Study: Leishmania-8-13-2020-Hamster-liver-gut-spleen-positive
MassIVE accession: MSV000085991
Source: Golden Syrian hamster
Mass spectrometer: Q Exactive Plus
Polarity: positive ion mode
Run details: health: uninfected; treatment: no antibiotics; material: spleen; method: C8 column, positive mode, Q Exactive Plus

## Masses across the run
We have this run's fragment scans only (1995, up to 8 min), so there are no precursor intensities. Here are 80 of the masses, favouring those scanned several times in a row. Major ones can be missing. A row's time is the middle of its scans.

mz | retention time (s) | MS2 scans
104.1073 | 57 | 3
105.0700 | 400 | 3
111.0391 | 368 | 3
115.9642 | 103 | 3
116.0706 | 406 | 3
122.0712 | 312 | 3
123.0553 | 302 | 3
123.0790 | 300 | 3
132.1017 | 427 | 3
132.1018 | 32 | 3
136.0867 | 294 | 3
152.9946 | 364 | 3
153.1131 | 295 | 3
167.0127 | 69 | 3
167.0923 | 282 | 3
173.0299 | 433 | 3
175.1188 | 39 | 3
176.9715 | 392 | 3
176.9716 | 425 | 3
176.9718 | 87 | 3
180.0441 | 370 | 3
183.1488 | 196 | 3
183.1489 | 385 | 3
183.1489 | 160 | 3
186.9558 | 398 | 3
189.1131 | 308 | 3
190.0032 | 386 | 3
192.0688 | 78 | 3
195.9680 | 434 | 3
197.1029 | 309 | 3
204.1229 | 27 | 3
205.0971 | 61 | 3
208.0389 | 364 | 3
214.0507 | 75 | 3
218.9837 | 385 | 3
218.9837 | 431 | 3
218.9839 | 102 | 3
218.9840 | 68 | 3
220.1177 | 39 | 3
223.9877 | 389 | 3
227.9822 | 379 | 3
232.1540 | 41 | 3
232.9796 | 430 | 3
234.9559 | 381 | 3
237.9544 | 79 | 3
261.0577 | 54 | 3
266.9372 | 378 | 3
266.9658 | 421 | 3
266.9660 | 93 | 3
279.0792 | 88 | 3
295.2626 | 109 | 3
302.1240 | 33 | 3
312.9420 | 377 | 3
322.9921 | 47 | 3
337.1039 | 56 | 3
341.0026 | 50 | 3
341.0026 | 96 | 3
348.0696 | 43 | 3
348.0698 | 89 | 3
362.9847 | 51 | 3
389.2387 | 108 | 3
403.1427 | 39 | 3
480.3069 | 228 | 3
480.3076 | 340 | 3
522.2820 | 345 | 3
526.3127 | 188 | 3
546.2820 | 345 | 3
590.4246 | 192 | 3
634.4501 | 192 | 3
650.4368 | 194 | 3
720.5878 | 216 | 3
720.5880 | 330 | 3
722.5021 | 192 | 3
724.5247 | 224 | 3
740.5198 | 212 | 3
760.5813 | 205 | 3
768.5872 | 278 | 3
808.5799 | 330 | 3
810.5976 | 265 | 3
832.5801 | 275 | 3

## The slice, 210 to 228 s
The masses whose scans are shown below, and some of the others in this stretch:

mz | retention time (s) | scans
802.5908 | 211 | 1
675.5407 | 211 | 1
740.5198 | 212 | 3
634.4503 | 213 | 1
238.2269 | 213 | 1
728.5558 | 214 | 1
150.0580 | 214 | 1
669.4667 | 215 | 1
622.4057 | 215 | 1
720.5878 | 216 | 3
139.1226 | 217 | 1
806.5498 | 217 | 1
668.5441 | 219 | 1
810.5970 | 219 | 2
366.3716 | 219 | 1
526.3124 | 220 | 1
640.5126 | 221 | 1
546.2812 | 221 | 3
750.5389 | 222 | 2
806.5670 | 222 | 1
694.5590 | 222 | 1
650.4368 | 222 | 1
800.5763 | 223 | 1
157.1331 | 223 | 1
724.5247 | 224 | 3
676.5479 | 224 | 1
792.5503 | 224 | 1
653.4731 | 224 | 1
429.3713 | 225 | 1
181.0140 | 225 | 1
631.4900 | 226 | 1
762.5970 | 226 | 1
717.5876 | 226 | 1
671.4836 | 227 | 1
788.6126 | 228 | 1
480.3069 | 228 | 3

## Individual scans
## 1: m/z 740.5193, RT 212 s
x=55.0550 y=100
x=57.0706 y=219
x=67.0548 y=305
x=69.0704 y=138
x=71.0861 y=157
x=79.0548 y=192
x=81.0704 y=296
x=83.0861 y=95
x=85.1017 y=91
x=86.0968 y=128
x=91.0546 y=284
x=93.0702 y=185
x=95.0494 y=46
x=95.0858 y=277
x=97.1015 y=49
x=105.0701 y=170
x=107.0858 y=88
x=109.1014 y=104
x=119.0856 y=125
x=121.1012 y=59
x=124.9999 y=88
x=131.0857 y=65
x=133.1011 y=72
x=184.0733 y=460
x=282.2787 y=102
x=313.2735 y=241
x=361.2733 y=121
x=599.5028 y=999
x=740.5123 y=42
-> Composition C41H75NO8P+; not identified further. (p = 0.96). Likely class: Glycerophospholipids. A better scan would help confirm this.
Peaks: m/z 599.5028 C39H67O4+ | m/z 361.2733 C23H37O3+ | m/z 313.2735 C19H37O3+ | m/z 282.2787 C18H36NO+ | m/z 184.0733 C5H15NO4P+ | m/z 133.1011 C10H13+ | m/z 131.0857 C10H11+ | m/z 124.9999 C2H6O4P+ | m/z 121.1012 C9H13+ | m/z 119.0856 C9H11+ | m/z 109.1014 C8H13+ | m/z 107.0858 C8H11+ | m/z 105.0701 C8H9+ | m/z 97.1015 C7H13+ | m/z 95.0858 C7H11+ | m/z 95.0494 C6H7O+ | m/z 93.0702 C7H9+ | m/z 91.0546 C7H7+ | m/z 86.0968 C5H12N+ | m/z 85.1017 C6H13+ | m/z 83.0861 C6H11+ | m/z 81.0704 C6H9+ | m/z 79.0548 C6H7+ | m/z 71.0861 C5H11+ | m/z 69.0704 C5H9+ | m/z 67.0548 C5H7+ | m/z 57.0706 C4H9+ | m/z 55.0550 C4H7+

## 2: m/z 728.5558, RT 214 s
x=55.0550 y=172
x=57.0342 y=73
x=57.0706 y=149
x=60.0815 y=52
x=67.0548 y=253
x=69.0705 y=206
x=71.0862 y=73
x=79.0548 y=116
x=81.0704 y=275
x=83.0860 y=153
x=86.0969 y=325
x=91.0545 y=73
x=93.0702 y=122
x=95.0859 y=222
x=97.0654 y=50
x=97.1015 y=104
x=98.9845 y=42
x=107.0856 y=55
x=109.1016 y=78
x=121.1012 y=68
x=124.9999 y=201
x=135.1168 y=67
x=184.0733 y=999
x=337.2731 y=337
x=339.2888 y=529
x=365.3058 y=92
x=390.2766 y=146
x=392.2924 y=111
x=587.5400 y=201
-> Ion formula probably C41H79NO7P+. (p = 0.84).
Peaks: m/z 587.5400 C39H71O3+ | m/z 392.2924 C20H43NO4P+ | m/z 390.2766 C20H41NO4P+ | m/z 365.3058 C23H41O3+ | m/z 339.2888 C21H39O3+ | m/z 337.2731 C21H37O3+ | m/z 184.0733 C5H15NO4P+ | m/z 135.1168 C10H15+ | m/z 124.9999 C2H6O4P+ | m/z 121.1012 C9H13+ | m/z 109.1016 C8H13+ | m/z 107.0856 C8H11+ | m/z 98.9845 H4O4P+ | m/z 97.1015 C7H13+ | m/z 97.0654 C6H9O+ | m/z 95.0859 C7H11+ | m/z 93.0702 C7H9+ | m/z 91.0545 C7H7+ | m/z 86.0969 C5H12N+ | m/z 83.0860 C6H11+ | m/z 81.0704 C6H9+ | m/z 79.0548 C6H7+ | m/z 71.0862 C5H11+ | m/z 69.0705 C5H9+ | m/z 67.0548 C5H7+ | m/z 60.0815 C3H10N+ | m/z 57.0706 C4H9+ | m/z 57.0342 C3H5O+ | m/z 55.0550 C4H7+

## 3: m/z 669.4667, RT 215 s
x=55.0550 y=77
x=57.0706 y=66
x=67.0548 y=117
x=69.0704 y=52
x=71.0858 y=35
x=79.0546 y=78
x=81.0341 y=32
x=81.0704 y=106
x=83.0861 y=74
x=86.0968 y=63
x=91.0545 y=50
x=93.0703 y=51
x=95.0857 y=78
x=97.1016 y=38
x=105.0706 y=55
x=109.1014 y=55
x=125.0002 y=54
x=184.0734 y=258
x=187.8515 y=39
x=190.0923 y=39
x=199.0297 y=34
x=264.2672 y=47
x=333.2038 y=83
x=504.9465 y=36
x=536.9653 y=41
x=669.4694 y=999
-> Fragments with one fitting formula: 109.1014 C8H13+, 105.0706 C8H9+, 97.1016 C7H13+, 95.0857 C7H11+, 93.0703 C7H9+, 91.0545 C7H7+, 86.0968 C5H12N+, 83.0861 C6H11+, 81.0704 C6H9+, 81.0341 C5H5O+, 79.0546 C6H7+, 71.0858 C5H11+, 69.0704 C5H9+, 67.0548 C5H7+, 57.0706 C4H9+, 55.0550 C4H7+.

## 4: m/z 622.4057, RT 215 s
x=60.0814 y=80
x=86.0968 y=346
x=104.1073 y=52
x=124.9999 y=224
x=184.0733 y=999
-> Probably PC 23:1;O, C31H60NO9P, as [M+H]+. (p = 0.80).
Peaks: m/z 184.0733 C5H15NO4P+ | m/z 124.9999 C2H6O4P+ | m/z 104.1073 C5H14NO+ | m/z 86.0968 C5H12N+ | m/z 60.0814 C3H10N+

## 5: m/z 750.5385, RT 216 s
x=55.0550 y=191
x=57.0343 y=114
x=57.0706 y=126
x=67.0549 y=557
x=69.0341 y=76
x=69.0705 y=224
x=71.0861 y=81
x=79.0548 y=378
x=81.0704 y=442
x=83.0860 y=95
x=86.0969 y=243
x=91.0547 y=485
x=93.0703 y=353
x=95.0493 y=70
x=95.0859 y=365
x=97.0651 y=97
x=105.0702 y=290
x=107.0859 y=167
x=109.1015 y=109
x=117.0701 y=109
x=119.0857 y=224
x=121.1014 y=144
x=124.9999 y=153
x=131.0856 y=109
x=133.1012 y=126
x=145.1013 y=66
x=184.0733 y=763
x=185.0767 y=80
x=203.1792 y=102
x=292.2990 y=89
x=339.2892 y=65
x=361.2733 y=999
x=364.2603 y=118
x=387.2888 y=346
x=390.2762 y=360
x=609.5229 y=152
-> Ion formula probably C41H78NNaO7P+. This ion alone may not settle the call. (p = 0.80).
Peaks: m/z 609.5229 C39H70NaO3+ | m/z 203.1792 C15H23+ | m/z 145.1013 C11H13+ | m/z 133.1012 C10H13+ | m/z 131.0856 C10H11+ | m/z 121.1014 C9H13+ | m/z 119.0857 C9H11+ | m/z 117.0701 C9H9+ | m/z 109.1015 C8H13+ | m/z 107.0859 C8H11+ | m/z 105.0702 C8H9+ | m/z 97.0651 C6H9O+ | m/z 95.0859 C7H11+ | m/z 95.0493 C6H7O+ | m/z 93.0703 C7H9+ | m/z 91.0547 C7H7+ | m/z 86.0969 C5H12N+ | m/z 83.0860 C6H11+ | m/z 81.0704 C6H9+ | m/z 79.0548 C6H7+ | m/z 71.0861 C5H11+ | m/z 69.0705 C5H9+ | m/z 69.0341 C4H5O+ | m/z 67.0549 C5H7+ | m/z 57.0706 C4H9+ | m/z 57.0343 C3H5O+ | m/z 55.0550 C4H7+

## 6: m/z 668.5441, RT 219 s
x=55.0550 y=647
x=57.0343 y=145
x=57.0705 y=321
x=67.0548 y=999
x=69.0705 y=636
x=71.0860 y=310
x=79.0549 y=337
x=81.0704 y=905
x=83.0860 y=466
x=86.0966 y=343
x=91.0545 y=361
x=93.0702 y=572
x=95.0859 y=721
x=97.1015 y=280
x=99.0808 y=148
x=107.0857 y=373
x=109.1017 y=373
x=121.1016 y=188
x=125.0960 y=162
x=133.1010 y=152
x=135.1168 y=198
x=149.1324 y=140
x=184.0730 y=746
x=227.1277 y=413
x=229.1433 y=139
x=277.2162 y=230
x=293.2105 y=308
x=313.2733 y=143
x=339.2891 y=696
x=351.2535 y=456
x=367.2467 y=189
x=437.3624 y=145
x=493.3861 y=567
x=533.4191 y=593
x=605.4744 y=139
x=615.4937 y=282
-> Fragments with one fitting formula: 149.1324 C11H17+, 135.1168 C10H15+, 133.1010 C10H13+, 121.1016 C9H13+, 109.1017 C8H13+, 107.0857 C8H11+, 97.1015 C7H13+, 95.0859 C7H11+, 93.0702 C7H9+, 91.0545 C7H7+, 86.0966 C5H12N+, 83.0860 C6H11+, 81.0704 C6H9+, 79.0549 C6H7+, 71.0860 C5H11+, 69.0705 C5H9+, 67.0548 C5H7+, 57.0705 C4H9+, 57.0343 C3H5O+, 55.0550 C4H7+.

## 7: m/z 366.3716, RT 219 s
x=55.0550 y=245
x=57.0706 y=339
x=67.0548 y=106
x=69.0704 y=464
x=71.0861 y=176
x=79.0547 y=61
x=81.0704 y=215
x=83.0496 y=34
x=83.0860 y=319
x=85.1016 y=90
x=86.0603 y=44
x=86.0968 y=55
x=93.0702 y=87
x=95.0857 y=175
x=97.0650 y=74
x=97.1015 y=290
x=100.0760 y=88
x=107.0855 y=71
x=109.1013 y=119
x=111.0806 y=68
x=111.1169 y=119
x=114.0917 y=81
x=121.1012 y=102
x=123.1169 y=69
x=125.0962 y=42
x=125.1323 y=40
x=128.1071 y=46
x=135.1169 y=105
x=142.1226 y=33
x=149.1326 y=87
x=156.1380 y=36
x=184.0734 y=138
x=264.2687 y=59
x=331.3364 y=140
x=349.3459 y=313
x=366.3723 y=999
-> Likely formula C24H47NO ([M+H]+, ion C24H48NO+). (p = 0.94). Likely class: Fatty Acyls.
Peaks: m/z 366.3723 C24H48NO+ precursor | m/z 349.3459 C24H45O+ (loss of NH3) | m/z 331.3364 C24H43+ (loss of H2O + NH3) | m/z 264.2687 C18H34N+ | m/z 156.1380 C9H18NO+ | m/z 149.1326 C11H17+ | m/z 142.1226 C8H16NO+ | m/z 135.1169 C10H15+ | m/z 128.1071 C7H14NO+ | m/z 125.1323 C9H17+ | m/z 125.0962 C8H13O+ | m/z 123.1169 C9H15+ | m/z 121.1012 C9H13+ | m/z 114.0917 C6H12NO+ | m/z 111.1169 C8H15+ | m/z 111.0806 C7H11O+ | m/z 109.1013 C8H13+ | m/z 107.0855 C8H11+ | m/z 100.0760 C5H10NO+ | m/z 97.1015 C7H13+ | m/z 97.0650 C6H9O+ | m/z 95.0857 C7H11+ | m/z 93.0702 C7H9+ | m/z 86.0968 C5H12N+ | m/z 86.0603 C4H8NO+ | m/z 85.1016 C6H13+ | m/z 83.0860 C6H11+ | m/z 83.0496 C5H7O+ | m/z 81.0704 C6H9+ | m/z 79.0547 C6H7+ | m/z 71.0861 C5H11+ | m/z 69.0704 C5H9+ | m/z 67.0548 C5H7+ | m/z 57.0706 C4H9+ | m/z 55.0550 C4H7+

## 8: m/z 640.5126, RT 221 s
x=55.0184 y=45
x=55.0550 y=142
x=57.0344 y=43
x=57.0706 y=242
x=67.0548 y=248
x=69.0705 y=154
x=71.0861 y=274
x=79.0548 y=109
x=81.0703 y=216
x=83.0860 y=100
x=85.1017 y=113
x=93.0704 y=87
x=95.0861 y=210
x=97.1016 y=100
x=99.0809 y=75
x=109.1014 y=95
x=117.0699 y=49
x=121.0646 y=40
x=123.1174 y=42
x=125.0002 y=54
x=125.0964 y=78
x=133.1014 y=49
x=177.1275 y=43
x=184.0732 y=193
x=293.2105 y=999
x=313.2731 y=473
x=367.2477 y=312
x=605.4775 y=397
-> Ion formula probably C37H70NO7+.
Peaks: m/z 605.4775 C37H65O6+ (loss of H2O + NH3) | m/z 367.2477 C21H35O5+ | m/z 313.2731 C19H37O3+ | m/z 293.2105 C18H29O3+ | m/z 177.1275 C12H17O+ | m/z 133.1014 C10H13+ | m/z 125.0964 C8H13O+ | m/z 123.1174 C9H15+ | m/z 121.0646 C8H9O+ | m/z 117.0699 C9H9+ | m/z 109.1014 C8H13+ | m/z 99.0809 C6H11O+ | m/z 97.1016 C7H13+ | m/z 95.0861 C7H11+ | m/z 93.0704 C7H9+ | m/z 85.1017 C6H13+ | m/z 83.0860 C6H11+ | m/z 81.0703 C6H9+ | m/z 79.0548 C6H7+ | m/z 71.0861 C5H11+ | m/z 69.0705 C5H9+ | m/z 67.0548 C5H7+ | m/z 57.0706 C4H9+ | m/z 57.0344 C3H5O+ | m/z 55.0550 C4H7+ | m/z 55.0184 C3H3O+

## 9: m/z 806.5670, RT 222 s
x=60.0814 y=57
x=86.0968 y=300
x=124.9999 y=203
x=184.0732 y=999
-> Level 3: PC 38:6 | C46H80NO8P | [M+H]+. Sum composition; the individual chains are not resolved.
Peaks: m/z 184.0732 C5H15NO4P+ | m/z 124.9999 C2H6O4P+ | m/z 86.0968 C5H12N+ | m/z 60.0814 C3H10N+

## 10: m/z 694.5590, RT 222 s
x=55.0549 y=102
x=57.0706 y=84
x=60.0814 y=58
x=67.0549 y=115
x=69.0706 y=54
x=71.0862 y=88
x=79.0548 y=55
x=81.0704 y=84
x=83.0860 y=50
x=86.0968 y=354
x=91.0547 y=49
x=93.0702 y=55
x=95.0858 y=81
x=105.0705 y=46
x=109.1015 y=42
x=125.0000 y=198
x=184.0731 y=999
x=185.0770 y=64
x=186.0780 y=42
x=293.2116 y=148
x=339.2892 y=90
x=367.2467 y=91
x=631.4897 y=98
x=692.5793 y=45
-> Fragments with one fitting formula: 95.0858 C7H11+, 93.0702 C7H9+, 86.0968 C5H12N+, 83.0860 C6H11+, 81.0704 C6H9+, 79.0548 C6H7+, 71.0862 C5H11+, 69.0706 C5H9+, 67.0549 C5H7+, 60.0814 C3H10N+, 57.0706 C4H9+, 55.0549 C4H7+.

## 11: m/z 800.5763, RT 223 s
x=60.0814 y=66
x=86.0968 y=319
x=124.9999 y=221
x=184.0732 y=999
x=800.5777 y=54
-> Ion formula probably C44H83NO9P+. (p = 0.88). Likely class: Glycerophospholipids.
Peaks: m/z 800.5777 C44H83NO9P+ precursor | m/z 184.0732 C5H15NO4P+ | m/z 124.9999 C2H6O4P+ | m/z 86.0968 C5H12N+ | m/z 60.0814 C3H10N+

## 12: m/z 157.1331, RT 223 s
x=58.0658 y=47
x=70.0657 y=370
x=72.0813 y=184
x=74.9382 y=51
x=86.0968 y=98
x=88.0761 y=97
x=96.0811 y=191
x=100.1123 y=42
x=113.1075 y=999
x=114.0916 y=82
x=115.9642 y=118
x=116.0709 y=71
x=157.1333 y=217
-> Composition C8H17N2O+; not identified further. (p = 0.99).
Peaks: m/z 157.1333 C8H17N2O+ precursor | m/z 114.0916 C6H12NO+ (loss of C2H5N) | m/z 113.1075 C6H13N2+ (loss of C2H4O) | m/z 100.1123 C6H14N+ (loss of C2H3NO) | m/z 96.0811 C6H10N+ (loss of C2H7NO) | m/z 88.0761 C4H10NO+ (loss of C4H7N) | m/z 86.0968 C5H12N+ (loss of C3H5NO) | m/z 72.0813 C4H10N+ (loss of C4H7NO) | m/z 70.0657 C4H8N+ (loss of C4H9NO) | m/z 58.0658 C3H8N+ (loss of C5H9NO)

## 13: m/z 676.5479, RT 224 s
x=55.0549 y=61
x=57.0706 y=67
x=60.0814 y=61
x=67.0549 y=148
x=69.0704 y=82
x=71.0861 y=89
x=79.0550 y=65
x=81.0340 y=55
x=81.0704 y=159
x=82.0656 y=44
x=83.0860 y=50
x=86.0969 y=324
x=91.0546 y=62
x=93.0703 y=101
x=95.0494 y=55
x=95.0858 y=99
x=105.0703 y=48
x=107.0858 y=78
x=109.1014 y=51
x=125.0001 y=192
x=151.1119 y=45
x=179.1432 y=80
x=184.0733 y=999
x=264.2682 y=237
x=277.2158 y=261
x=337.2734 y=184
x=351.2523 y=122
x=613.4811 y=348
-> Fragments with one fitting formula: 109.1014 C8H13+, 107.0858 C8H11+, 95.0858 C7H11+, 93.0703 C7H9+, 91.0546 C7H7+, 86.0969 C5H12N+, 83.0860 C6H11+, 81.0704 C6H9+, 81.0340 C5H5O+, 79.0550 C6H7+, 71.0861 C5H11+, 69.0704 C5H9+, 67.0549 C5H7+, 60.0814 C3H10N+, 57.0706 C4H9+, 55.0549 C4H7+.

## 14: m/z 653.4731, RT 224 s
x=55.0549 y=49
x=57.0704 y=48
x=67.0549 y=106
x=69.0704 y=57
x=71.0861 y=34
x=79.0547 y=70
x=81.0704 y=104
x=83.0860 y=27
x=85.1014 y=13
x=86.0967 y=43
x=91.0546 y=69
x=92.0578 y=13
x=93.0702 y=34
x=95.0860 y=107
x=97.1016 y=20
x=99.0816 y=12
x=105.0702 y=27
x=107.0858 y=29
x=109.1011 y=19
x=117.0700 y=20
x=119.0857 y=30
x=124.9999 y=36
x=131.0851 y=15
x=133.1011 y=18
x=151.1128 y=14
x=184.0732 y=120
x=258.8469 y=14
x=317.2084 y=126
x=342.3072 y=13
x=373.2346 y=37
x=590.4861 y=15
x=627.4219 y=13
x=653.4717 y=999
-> Fragments with one fitting formula: 151.1128 C10H15O+, 133.1011 C10H13+, 131.0851 C10H11+, 119.0857 C9H11+, 117.0700 C9H9+, 109.1011 C8H13+, 107.0858 C8H11+, 105.0702 C8H9+, 99.0816 C6H11O+, 97.1016 C7H13+, 95.0860 C7H11+, 93.0702 C7H9+, 91.0546 C7H7+, 86.0967 C5H12N+, 85.1014 C6H13+, 83.0860 C6H11+, 81.0704 C6H9+, 79.0547 C6H7+, 71.0861 C5H11+, 69.0704 C5H9+, 67.0549 C5H7+, 57.0704 C4H9+, 55.0549 C4H7+.

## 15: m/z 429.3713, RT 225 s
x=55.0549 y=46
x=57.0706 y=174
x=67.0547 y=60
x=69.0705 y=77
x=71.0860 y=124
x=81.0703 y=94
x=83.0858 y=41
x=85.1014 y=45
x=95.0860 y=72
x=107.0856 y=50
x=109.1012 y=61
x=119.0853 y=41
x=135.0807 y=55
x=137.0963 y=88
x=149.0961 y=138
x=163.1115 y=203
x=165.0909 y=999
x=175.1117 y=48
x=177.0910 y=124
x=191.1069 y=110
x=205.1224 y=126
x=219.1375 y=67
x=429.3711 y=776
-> Composition C29H49O2+; not identified further. (p = 0.99). Likely class: Prenol lipids.
Peaks: m/z 429.3711 C29H49O2+ precursor | m/z 219.1375 C14H19O2+ | m/z 205.1224 C13H17O2+ | m/z 191.1069 C12H15O2+ | m/z 177.0910 C11H13O2+ | m/z 175.1117 C12H15O+ | m/z 165.0909 C10H13O2+ | m/z 163.1115 C11H15O+ | m/z 149.0961 C10H13O+ | m/z 137.0963 C9H13O+ | m/z 135.0807 C9H11O+ | m/z 119.0853 C9H11+ | m/z 109.1012 C8H13+ | m/z 107.0856 C8H11+ | m/z 95.0860 C7H11+ | m/z 85.1014 C6H13+ | m/z 83.0858 C6H11+ | m/z 81.0703 C6H9+ | m/z 71.0860 C5H11+ | m/z 69.0705 C5H9+ | m/z 67.0547 C5H7+ | m/z 57.0706 C4H9+ | m/z 55.0549 C4H7+
Ranked candidates: Cc1c(C)c2c(c(C)c1O)C=CC(C)(CCCC(C)CCCC(C)CCCC(C)C)O2 as [M+H]+, p=12% | Tocopherylquinone, CC1=C(C)C(=O)C(CCC(C)(O)CCCC(C)CCCC(C)CCCC(C)C)=C(C)C1=O as [M+H-H2O]+, p=9% | Cc1c(C)c2c(c(C)c1O)CCC(C)(CCCC(C)CCCC(C)CCCC(C)(C)O)O2 as [M+H-H2O]+, p=4% | 13-hydroxy-alpha-tocopherol, Cc1c(C)c2c(c(C)c1O)CCC(C)(CCCC(C)CCCC(C)CCCC(C)CO)O2 as [M+H-H2O]+, p=3% | other, p=72%

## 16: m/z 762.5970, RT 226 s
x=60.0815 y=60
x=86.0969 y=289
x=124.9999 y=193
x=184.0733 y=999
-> Lipid: PC 34:0 (C42H84NO8P, [M+H]+). Sum composition; the individual chains are not resolved.
Peaks: m/z 184.0733 C5H15NO4P+ | m/z 124.9999 C2H6O4P+ | m/z 86.0969 C5H12N+ | m/z 60.0815 C3H10N+

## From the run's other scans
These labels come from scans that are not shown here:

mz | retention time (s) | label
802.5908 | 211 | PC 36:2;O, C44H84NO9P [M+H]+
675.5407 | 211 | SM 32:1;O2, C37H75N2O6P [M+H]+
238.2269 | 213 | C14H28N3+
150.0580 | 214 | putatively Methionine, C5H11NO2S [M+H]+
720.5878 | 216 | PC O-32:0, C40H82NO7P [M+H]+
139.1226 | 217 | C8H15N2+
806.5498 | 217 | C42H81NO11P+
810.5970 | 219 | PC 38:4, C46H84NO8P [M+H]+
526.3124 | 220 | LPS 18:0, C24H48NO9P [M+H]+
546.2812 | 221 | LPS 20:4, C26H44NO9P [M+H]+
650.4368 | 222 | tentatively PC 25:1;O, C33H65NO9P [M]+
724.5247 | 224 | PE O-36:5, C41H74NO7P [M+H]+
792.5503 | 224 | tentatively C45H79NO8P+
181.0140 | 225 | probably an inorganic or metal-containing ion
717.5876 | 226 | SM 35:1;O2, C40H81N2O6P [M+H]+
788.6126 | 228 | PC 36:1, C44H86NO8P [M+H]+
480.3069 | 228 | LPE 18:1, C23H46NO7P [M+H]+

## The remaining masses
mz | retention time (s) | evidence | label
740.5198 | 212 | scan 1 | probably C41H75NO8P+
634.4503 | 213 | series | probably a PEG-type polymer or detergent, in a series with steps of C2H4O
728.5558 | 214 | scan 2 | tentatively C41H79NO7P+
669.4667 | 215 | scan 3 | not assigned
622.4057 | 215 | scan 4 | likely PC 23:1;O, C31H60NO9P [M+H]+
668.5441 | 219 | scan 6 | not assigned
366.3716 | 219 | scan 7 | probably C24H47NO [M+H]+
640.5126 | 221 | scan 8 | tentatively C37H70NO7+
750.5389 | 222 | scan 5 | tentatively C41H78NNaO7P+
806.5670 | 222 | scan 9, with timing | PC 38:6, C46H80NO8P [M+H]+, though it may just be [M+2Na-H]+ of the molecule that gives 762.5970 (PC 34:0)
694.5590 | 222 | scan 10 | not assigned
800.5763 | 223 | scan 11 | tentatively C44H83NO9P+
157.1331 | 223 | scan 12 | C8H17N2O+
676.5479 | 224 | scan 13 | not assigned
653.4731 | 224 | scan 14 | not assigned
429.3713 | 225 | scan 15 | C29H49O2+
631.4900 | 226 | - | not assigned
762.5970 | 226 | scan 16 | PC 34:0, C42H84NO8P [M+H]+
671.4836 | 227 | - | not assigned